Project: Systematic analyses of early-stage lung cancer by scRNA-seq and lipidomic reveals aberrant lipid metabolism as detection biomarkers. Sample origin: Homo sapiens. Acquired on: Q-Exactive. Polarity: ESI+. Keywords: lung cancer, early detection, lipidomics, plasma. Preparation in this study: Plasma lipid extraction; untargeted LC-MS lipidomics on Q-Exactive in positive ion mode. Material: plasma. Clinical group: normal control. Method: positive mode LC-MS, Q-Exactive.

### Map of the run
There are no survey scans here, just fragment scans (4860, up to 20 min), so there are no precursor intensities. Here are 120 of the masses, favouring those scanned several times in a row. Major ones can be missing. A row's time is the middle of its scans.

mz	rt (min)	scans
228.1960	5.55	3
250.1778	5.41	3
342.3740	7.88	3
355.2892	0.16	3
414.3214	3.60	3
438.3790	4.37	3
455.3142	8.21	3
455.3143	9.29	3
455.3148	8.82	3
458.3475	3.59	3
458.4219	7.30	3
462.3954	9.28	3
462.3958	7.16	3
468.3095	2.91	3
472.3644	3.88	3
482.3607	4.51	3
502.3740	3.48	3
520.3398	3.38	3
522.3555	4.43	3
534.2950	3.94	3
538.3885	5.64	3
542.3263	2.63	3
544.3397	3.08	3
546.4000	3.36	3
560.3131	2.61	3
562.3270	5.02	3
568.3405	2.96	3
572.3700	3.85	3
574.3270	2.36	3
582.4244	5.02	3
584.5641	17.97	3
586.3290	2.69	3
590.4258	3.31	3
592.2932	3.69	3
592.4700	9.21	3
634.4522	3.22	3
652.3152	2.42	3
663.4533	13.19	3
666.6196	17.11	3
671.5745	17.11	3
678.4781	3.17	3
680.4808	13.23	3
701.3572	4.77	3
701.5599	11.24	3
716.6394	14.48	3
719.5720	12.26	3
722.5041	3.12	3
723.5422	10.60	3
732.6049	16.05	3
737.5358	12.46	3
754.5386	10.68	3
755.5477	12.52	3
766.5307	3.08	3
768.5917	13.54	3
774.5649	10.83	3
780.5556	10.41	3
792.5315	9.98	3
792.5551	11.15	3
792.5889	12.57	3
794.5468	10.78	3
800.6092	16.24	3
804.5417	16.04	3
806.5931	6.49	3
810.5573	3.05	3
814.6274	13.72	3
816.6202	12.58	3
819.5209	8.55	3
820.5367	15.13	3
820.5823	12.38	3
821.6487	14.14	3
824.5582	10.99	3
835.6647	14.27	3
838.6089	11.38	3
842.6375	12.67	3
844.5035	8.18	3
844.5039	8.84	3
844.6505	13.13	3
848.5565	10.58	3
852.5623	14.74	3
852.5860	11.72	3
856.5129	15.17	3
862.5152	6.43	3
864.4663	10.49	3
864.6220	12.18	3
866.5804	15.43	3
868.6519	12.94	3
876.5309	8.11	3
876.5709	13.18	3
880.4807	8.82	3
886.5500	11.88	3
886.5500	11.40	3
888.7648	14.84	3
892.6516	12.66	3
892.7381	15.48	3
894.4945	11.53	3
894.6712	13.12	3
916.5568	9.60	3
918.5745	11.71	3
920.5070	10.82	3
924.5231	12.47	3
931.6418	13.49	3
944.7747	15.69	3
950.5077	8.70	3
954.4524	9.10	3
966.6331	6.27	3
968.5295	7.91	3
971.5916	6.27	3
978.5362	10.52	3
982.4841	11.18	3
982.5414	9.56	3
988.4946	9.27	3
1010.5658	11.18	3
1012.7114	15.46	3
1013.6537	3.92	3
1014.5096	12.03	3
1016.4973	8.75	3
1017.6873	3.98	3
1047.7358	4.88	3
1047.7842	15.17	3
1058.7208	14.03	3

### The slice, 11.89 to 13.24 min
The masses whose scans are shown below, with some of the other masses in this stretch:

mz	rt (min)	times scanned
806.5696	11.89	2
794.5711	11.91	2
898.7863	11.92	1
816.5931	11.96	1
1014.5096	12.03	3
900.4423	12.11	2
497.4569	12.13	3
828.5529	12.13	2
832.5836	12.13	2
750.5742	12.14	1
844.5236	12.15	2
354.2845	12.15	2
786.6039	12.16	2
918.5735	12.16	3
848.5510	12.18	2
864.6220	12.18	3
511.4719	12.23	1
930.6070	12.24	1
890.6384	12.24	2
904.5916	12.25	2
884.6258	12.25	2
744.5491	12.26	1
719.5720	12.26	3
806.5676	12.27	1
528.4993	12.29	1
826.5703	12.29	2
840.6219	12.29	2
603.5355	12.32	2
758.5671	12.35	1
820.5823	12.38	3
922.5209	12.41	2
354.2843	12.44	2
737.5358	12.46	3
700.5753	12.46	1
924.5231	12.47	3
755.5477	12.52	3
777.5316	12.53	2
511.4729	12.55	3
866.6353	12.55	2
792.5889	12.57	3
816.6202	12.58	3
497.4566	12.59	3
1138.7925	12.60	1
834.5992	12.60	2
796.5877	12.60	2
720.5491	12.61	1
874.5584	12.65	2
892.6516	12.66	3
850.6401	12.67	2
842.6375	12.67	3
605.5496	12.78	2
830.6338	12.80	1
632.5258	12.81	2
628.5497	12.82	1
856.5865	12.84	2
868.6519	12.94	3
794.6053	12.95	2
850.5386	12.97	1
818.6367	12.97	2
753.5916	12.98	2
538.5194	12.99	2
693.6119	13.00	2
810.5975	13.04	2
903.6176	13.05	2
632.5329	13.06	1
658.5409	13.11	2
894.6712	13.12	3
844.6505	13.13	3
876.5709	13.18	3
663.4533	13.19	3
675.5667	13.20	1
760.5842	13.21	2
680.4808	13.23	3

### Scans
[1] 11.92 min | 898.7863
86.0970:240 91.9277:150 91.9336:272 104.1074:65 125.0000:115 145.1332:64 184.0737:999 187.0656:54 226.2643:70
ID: By mass alone: 104.1074 C5H14NO+, 86.0970 C5H12N+.

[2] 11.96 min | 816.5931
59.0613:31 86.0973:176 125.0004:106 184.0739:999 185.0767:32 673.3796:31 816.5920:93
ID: Tentative composition C46H84NNaO7P+. Likely class: Glycerophospholipids.
Peak assignments:
86.0973: C5H12N+
816.5920: precursor

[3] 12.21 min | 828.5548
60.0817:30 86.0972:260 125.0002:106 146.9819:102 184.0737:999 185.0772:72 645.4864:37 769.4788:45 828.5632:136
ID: Ion formula C46H80NNaO8P+; adduct and structure open. Likely class: Glycerophospholipids. This ion alone may not settle the call.
Peak assignments:
86.0972: C5H12N+
146.9819: C2H5NaO4P+
769.4788: C43H71NaO8P+
828.5632: precursor

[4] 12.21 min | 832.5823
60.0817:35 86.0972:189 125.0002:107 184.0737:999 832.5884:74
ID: Fragments are those of a phosphatidylcholine. Mass fits PC 40:7, C48H82NO8P, as [M+H]+. Sum composition; the individual chains are not resolved.
Peak assignments:
86.0972: C5H12N+
125.0002: C2H6O4P+
184.0737: C5H15NO4P+
832.5884: precursor

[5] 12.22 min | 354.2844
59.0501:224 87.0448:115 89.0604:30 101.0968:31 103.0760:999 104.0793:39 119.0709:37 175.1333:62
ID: Likely formula C17H36O6 ([M+NH4]+, ion C17H40NO6+). Likely class: Organooxygen compounds.
Possible structures for C17H36O6 [M+NH4]+ (probability):
CCCCOCCOCCOCOCCOCCOCCCC 0.42
something else 0.58
Peak assignments:
59.0501: C3H7O+
87.0448: C4H7O2+
103.0760: C5H11O2+
175.1333: C9H19O3+

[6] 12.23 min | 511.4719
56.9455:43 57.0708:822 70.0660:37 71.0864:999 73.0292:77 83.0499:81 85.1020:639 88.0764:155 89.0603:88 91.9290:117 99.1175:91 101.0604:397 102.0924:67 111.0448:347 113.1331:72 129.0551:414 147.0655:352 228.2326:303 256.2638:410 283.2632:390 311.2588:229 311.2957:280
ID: Ion formula C32H63O4+; adduct and structure open. Likely class: Fatty Acyls.
Peak assignments:
57.0708: C4H9+
71.0864: C5H11+
73.0292: C3H5O2+
83.0499: C5H7O+
85.1020: C6H13+
99.1175: C7H15+
101.0604: C5H9O2+
111.0448: C6H7O2+
113.1331: C8H17+
129.0551: C6H9O3+
147.0655: C6H11O4+
283.2632: C18H35O2+
311.2588: C19H35O3+
311.2957: C20H39O2+

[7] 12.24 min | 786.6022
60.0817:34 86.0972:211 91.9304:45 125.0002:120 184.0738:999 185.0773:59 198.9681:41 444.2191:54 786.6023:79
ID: [M+H]+ of PC 36:2, C44H84NO8P (rule-based lipid annotation). Sum composition; the individual chains are not resolved.
Peak assignments:
86.0972: C5H12N+
125.0002: C2H6O4P+
184.0738: C5H15NO4P+
786.6023: precursor

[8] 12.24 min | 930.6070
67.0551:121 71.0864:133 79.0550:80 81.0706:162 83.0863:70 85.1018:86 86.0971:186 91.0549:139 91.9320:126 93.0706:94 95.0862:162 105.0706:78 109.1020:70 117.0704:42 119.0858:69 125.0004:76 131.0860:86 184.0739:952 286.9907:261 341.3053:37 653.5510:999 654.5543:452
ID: Precursor ion composition C49H89NO13P+; no structure assigned.
Peak assignments:
67.0551: C5H7+
71.0864: C5H11+
79.0550: C6H7+
81.0706: C6H9+
83.0863: C6H11+
85.1018: C6H13+
86.0971: C5H12N+
91.0549: C7H7+
93.0706: C7H9+
95.0862: C7H11+
105.0706: C8H9+
109.1020: C8H13+
117.0704: C9H9+
119.0858: C9H11+
125.0004: C2H6O4P+
131.0860: C10H11+
184.0739: C5H15NO4P+

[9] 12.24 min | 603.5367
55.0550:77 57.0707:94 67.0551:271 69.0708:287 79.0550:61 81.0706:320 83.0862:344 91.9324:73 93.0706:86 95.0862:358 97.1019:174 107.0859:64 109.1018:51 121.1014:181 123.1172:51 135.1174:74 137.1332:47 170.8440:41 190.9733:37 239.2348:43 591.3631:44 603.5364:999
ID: Likely formula C39H72O5 ([M+H-H2O]+, ion C39H71O4+). Likely class: Glycerolipids.
Peak assignments:
55.0550: C4H7+
57.0707: C4H9+
67.0551: C5H7+
69.0708: C5H9+
79.0550: C6H7+
81.0706: C6H9+
83.0862: C6H11+
93.0706: C7H9+
95.0862: C7H11+
97.1019: C7H13+
107.0859: C8H11+
109.1018: C8H13+
121.1014: C9H13+
123.1172: C9H15+
135.1174: C10H15+
137.1332: C10H17+
603.5364: precursor

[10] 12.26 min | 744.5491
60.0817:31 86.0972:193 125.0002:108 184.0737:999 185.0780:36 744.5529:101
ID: Likely formula C41H78NO8P ([M+H]+, ion C41H79NO8P+). Likely class: Glycerophospholipids.
Peak assignments:
86.0972: C5H12N+
125.0002: C2H6O4P+
184.0737: C5H15NO4P+
744.5529: precursor

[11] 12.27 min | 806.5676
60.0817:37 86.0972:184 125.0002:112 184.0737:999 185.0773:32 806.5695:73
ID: PC 38:6, C46H80NO8P, [M+H]+; phosphatidylcholine by its class-specific fragments.
Peak assignments:
86.0972: C5H12N+
125.0002: C2H6O4P+
184.0737: C5H15NO4P+
806.5695: precursor

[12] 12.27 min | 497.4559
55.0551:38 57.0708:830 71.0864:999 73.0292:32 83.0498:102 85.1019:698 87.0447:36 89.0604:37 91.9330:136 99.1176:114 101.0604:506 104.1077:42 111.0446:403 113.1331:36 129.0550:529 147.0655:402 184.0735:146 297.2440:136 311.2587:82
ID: Ion formula C31H61O4+; adduct and structure open. Likely class: Fatty Acyls.
Peak assignments:
57.0708: C4H9+
71.0864: C5H11+
83.0498: C5H7O+
85.1019: C6H13+
99.1176: C7H15+
101.0604: C5H9O2+
111.0446: C6H7O2+
129.0550: C6H9O3+
147.0655: C6H11O4+
297.2440: C18H33O3+
311.2587: C19H35O3+

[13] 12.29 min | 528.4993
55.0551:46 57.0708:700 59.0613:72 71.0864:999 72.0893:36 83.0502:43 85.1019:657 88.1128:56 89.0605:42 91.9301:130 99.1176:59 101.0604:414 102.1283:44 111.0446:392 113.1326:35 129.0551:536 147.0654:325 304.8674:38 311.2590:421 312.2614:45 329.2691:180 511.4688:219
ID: Likely formula C32H62O4 ([M+NH4]+, ion C32H66NO4+). Likely class: Fatty Acyls.
Possible structures for C32H62O4 [M+NH4]+ (probability):
bis(11-methyldodecyl) hexanedioate, CC(C)CCCCCCCCCCOC(=O)CCCCC(=O)OCCCCCCCCCCC(C)C 0.23
ditridecyl hexanedioate, CCCCCCCCCCCCCOC(=O)CCCCC(=O)OCCCCCCCCCCCCC 0.06
bis(3-butylnonyl) hexanedioate, CCCCCCC(CCCC)CCOC(=O)CCCCC(=O)OCCC(CCCC)CCCCCC 0.05
something else 0.66
Peak assignments:
55.0551: C4H7+
57.0708: C4H9+
71.0864: C5H11+
83.0502: C5H7O+
85.1019: C6H13+
99.1176: C7H15+
101.0604: C5H9O2+
111.0446: C6H7O2+
129.0551: C6H9O3+
147.0654: C6H11O4+
329.2691: C19H37O4+

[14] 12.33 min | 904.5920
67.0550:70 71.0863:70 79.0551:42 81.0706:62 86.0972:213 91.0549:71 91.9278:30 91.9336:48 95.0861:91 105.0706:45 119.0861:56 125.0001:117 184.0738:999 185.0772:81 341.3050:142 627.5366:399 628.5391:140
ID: Tentative composition C47H87NO13P+.
Peak assignments:
67.0550: C5H7+
71.0863: C5H11+
79.0551: C6H7+
81.0706: C6H9+
86.0972: C5H12N+
91.0549: C7H7+
95.0861: C7H11+
105.0706: C8H9+
119.0861: C9H11+
125.0001: C2H6O4P+
184.0738: C5H15NO4P+
341.3050: C21H41O3+
627.5366: C41H71O4+

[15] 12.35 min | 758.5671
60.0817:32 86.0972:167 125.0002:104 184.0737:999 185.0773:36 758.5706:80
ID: PC 34:2, C42H80NO8P, [M+H]+; phosphatidylcholine by its class-specific fragments. Only the total of carbons and double bonds is known.
Peak assignments:
86.0972: C5H12N+
125.0002: C2H6O4P+
184.0737: C5H15NO4P+
758.5706: precursor

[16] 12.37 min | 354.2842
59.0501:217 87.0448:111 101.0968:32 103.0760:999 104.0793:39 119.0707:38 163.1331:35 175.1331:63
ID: Likely formula C17H36O6 ([M+NH4]+, ion C17H40NO6+). Likely class: Organooxygen compounds.
Possible structures for C17H36O6 [M+NH4]+ (probability):
CCCCOCCOCCOCOCCOCCOCCCC 0.42
something else 0.58
Peak assignments:
59.0501: C3H7O+
87.0448: C4H7O2+
103.0760: C5H11O2+
175.1331: C9H19O3+

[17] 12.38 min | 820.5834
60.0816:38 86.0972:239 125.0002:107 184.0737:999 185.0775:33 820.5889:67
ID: Ion formula C47H83NO8P+; adduct and structure open. Likely class: Glycerophospholipids.
Peak assignments:
86.0972: C5H12N+
125.0002: C2H6O4P+
184.0737: C5H15NO4P+
820.5889: precursor

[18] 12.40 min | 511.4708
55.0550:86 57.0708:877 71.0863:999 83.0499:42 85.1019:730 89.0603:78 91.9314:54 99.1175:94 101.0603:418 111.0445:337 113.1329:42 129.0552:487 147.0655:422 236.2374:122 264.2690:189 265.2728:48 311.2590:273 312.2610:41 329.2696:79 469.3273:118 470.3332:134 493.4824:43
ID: Ion formula C32H63O4+; adduct and structure open. Likely class: Fatty Acyls.
Peak assignments:
55.0550: C4H7+
57.0708: C4H9+
71.0863: C5H11+
83.0499: C5H7O+
85.1019: C6H13+
99.1175: C7H15+
101.0603: C5H9O2+
111.0445: C6H7O2+
113.1329: C8H17+
129.0552: C6H9O3+
147.0655: C6H11O4+
311.2590: C19H35O3+
329.2696: C19H37O4+

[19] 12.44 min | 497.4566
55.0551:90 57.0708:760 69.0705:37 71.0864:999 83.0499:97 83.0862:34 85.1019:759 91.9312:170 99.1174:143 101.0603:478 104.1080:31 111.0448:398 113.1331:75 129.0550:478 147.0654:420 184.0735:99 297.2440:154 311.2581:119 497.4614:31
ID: Ion formula C31H61O4+; adduct and structure open. Likely class: Fatty Acyls.
Peak assignments:
55.0551: C4H7+
57.0708: C4H9+
71.0864: C5H11+
83.0499: C5H7O+
85.1019: C6H13+
99.1174: C7H15+
101.0603: C5H9O2+
111.0448: C6H7O2+
113.1331: C8H17+
129.0550: C6H9O3+
147.0654: C6H11O4+
297.2440: C18H33O3+
311.2581: C19H35O3+
497.4614: precursor

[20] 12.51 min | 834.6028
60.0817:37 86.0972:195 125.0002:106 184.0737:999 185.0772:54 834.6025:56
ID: phosphatidylcholine; PC 40:6; C48H84NO8P; [M+H]+.
Peak assignments:
86.0972: C5H12N+
125.0002: C2H6O4P+
184.0737: C5H15NO4P+
834.6025: precursor

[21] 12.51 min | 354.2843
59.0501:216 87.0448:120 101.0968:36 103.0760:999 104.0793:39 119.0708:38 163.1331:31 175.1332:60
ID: Likely formula C17H36O6 ([M+NH4]+, ion C17H40NO6+). Likely class: Organooxygen compounds.
Possible structures for C17H36O6 [M+NH4]+ (probability):
CCCCOCCOCCOCOCCOCCOCCCC 0.42
something else 0.58
Peak assignments:
59.0501: C3H7O+
87.0448: C4H7O2+
103.0760: C5H11O2+
175.1332: C9H19O3+

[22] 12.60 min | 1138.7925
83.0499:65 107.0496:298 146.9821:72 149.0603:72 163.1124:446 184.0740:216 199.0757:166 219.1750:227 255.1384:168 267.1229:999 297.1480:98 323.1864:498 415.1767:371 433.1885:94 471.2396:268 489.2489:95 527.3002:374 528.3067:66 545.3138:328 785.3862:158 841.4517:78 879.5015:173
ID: Unassigned.

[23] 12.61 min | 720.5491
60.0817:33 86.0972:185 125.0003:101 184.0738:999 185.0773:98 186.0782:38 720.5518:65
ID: Ion formula C39H79NO8P+; adduct and structure open. Likely class: Glycerophospholipids.
Peak assignments:
86.0972: C5H12N+
125.0003: C2H6O4P+
184.0738: C5H15NO4P+
720.5518: precursor

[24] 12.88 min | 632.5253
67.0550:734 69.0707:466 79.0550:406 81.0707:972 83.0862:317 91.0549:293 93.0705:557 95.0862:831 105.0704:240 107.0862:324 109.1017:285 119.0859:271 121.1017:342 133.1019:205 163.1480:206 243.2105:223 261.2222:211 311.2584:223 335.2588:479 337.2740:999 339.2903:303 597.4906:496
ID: Ion formula C39H70NO5+; adduct and structure open. Likely class: Glycerolipids.
Peak assignments:
67.0550: C5H7+
69.0707: C5H9+
79.0550: C6H7+
81.0707: C6H9+
83.0862: C6H11+
91.0549: C7H7+
93.0705: C7H9+
95.0862: C7H11+
105.0704: C8H9+
107.0862: C8H11+
109.1017: C8H13+
119.0859: C9H11+
121.1017: C9H13+
133.1019: C10H13+
163.1480: C12H19+
243.2105: C18H27+
261.2222: C18H29O+
311.2584: C19H35O3+
335.2588: C21H35O3+
337.2740: C21H37O3+
339.2903: C21H39O3+
597.4906: C39H65O4+

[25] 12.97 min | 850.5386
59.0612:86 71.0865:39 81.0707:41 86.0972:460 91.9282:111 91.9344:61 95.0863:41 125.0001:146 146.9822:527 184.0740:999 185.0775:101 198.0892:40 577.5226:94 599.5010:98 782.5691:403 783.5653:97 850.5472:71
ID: By mass alone: 86.0972 C5H12N+, 59.0612 C2H7N2+.

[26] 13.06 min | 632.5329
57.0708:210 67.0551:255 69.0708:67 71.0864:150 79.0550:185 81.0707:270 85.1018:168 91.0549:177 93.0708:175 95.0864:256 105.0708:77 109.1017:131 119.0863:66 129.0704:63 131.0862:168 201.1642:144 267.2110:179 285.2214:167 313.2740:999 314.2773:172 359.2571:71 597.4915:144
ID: By mass alone: 131.0862 C10H11+, 119.0863 C9H11+, 109.1017 C8H13+, 105.0708 C8H9+, 95.0864 C7H11+, 93.0708 C7H9+, 91.0549 C7H7+, 85.1018 C6H13+, 81.0707 C6H9+, 79.0550 C6H7+, 71.0864 C5H11+, 69.0708 C5H9+, 67.0551 C5H7+, 57.0708 C4H9+. Often a marker: 91.0549 (benzyl or tropylium); isomers are possible.

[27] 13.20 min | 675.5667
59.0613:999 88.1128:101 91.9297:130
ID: Tentative composition C41H75N2O5+. This ion alone may not settle the call.
Peak assignments:
59.0613: C2H7N2+
88.1128: C5H14N+

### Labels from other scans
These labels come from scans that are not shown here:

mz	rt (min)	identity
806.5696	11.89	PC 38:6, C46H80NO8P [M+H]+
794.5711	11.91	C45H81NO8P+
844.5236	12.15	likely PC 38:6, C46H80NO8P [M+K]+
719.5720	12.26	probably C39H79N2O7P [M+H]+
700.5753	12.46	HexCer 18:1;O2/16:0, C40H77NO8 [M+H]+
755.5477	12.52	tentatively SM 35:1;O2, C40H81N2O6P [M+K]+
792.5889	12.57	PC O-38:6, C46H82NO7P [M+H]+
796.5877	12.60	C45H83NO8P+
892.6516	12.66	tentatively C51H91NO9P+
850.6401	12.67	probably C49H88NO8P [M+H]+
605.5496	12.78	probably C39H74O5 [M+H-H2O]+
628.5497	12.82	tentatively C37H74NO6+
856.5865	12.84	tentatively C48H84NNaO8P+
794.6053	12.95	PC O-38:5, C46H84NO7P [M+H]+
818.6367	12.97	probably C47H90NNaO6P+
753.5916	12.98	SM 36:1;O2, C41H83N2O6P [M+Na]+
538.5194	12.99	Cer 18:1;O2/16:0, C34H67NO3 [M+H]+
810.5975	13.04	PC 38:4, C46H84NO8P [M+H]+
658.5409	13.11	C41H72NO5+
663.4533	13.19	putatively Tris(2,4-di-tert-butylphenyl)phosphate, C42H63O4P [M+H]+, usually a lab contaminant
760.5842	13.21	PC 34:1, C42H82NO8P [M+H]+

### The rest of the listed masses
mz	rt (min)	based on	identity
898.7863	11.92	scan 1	unassigned
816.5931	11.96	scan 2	tentatively C46H84NNaO7P+
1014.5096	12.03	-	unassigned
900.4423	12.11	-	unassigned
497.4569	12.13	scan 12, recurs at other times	C31H61O4+ (perhaps background, or a peak's tail)
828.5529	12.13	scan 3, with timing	probably [M+Na]+ of the molecule that gives 844.5236 (likely PC 38:6)
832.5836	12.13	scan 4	PC 40:7, C48H82NO8P [M+H]+
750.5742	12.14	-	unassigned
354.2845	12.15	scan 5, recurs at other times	probably C17H36O6 [M+NH4]+ (perhaps background, or a peak's tail)
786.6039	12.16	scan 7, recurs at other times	PC 36:2, C44H84NO8P [M+H]+ (perhaps background, or a peak's tail)
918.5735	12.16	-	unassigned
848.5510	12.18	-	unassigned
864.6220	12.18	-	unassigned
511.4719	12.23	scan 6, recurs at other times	C32H63O4+ (perhaps background, or a peak's tail)
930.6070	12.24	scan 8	C49H89NO13P+
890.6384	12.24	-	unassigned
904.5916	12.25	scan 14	tentatively C47H87NO13P+
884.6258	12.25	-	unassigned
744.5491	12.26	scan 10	probably C41H78NO8P [M+H]+
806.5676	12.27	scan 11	PC 38:6, C46H80NO8P [M+H]+
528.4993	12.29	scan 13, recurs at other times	probably C32H62O4 [M+NH4]+ (perhaps background, or a peak's tail)
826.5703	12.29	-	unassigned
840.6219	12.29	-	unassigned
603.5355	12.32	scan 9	probably C39H72O5 [M+H-H2O]+
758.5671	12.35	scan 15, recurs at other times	PC 34:2, C42H80NO8P [M+H]+ (perhaps background, or a peak's tail)
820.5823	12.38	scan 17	C47H83NO8P+
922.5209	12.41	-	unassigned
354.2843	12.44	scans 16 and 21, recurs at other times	probably C17H36O6 [M+NH4]+ (perhaps background, or a peak's tail)
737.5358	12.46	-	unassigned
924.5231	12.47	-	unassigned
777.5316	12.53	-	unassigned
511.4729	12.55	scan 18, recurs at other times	C32H63O4+ (perhaps background, or a peak's tail)
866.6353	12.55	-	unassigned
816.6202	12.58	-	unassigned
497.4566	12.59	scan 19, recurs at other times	C31H61O4+ (perhaps background, or a peak's tail)
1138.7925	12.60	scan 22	unassigned
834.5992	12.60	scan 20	PC 40:6, C48H84NO8P [M+H]+
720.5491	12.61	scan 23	C39H79NO8P+
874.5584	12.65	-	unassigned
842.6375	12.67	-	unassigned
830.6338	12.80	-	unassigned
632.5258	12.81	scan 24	C39H70NO5+
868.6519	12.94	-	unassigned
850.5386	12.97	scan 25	unassigned
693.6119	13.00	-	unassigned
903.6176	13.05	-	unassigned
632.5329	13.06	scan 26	unassigned
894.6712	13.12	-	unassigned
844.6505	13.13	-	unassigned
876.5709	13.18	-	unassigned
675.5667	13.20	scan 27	tentatively C41H75N2O5+
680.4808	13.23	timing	probably [M+NH4]+ of the molecule that gives 663.4533 (putatively Tris(2,4-di-tert-butylphenyl)phosphate), usually a lab contaminant

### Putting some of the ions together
- At 12.15 min, 2 masses probably come from one molecule, likely PC 38:6 (C46H80NO8P): 844.5236 [M+K]+ and 828.5529 [M+Na]+.
- At 13.19 min, 2 masses probably come from one molecule, putatively Tris(2,4-di-tert-butylphenyl)phosphate (C42H63O4P), usually a lab contaminant: 663.4533 [M+H]+ and 680.4808 [M+NH4]+.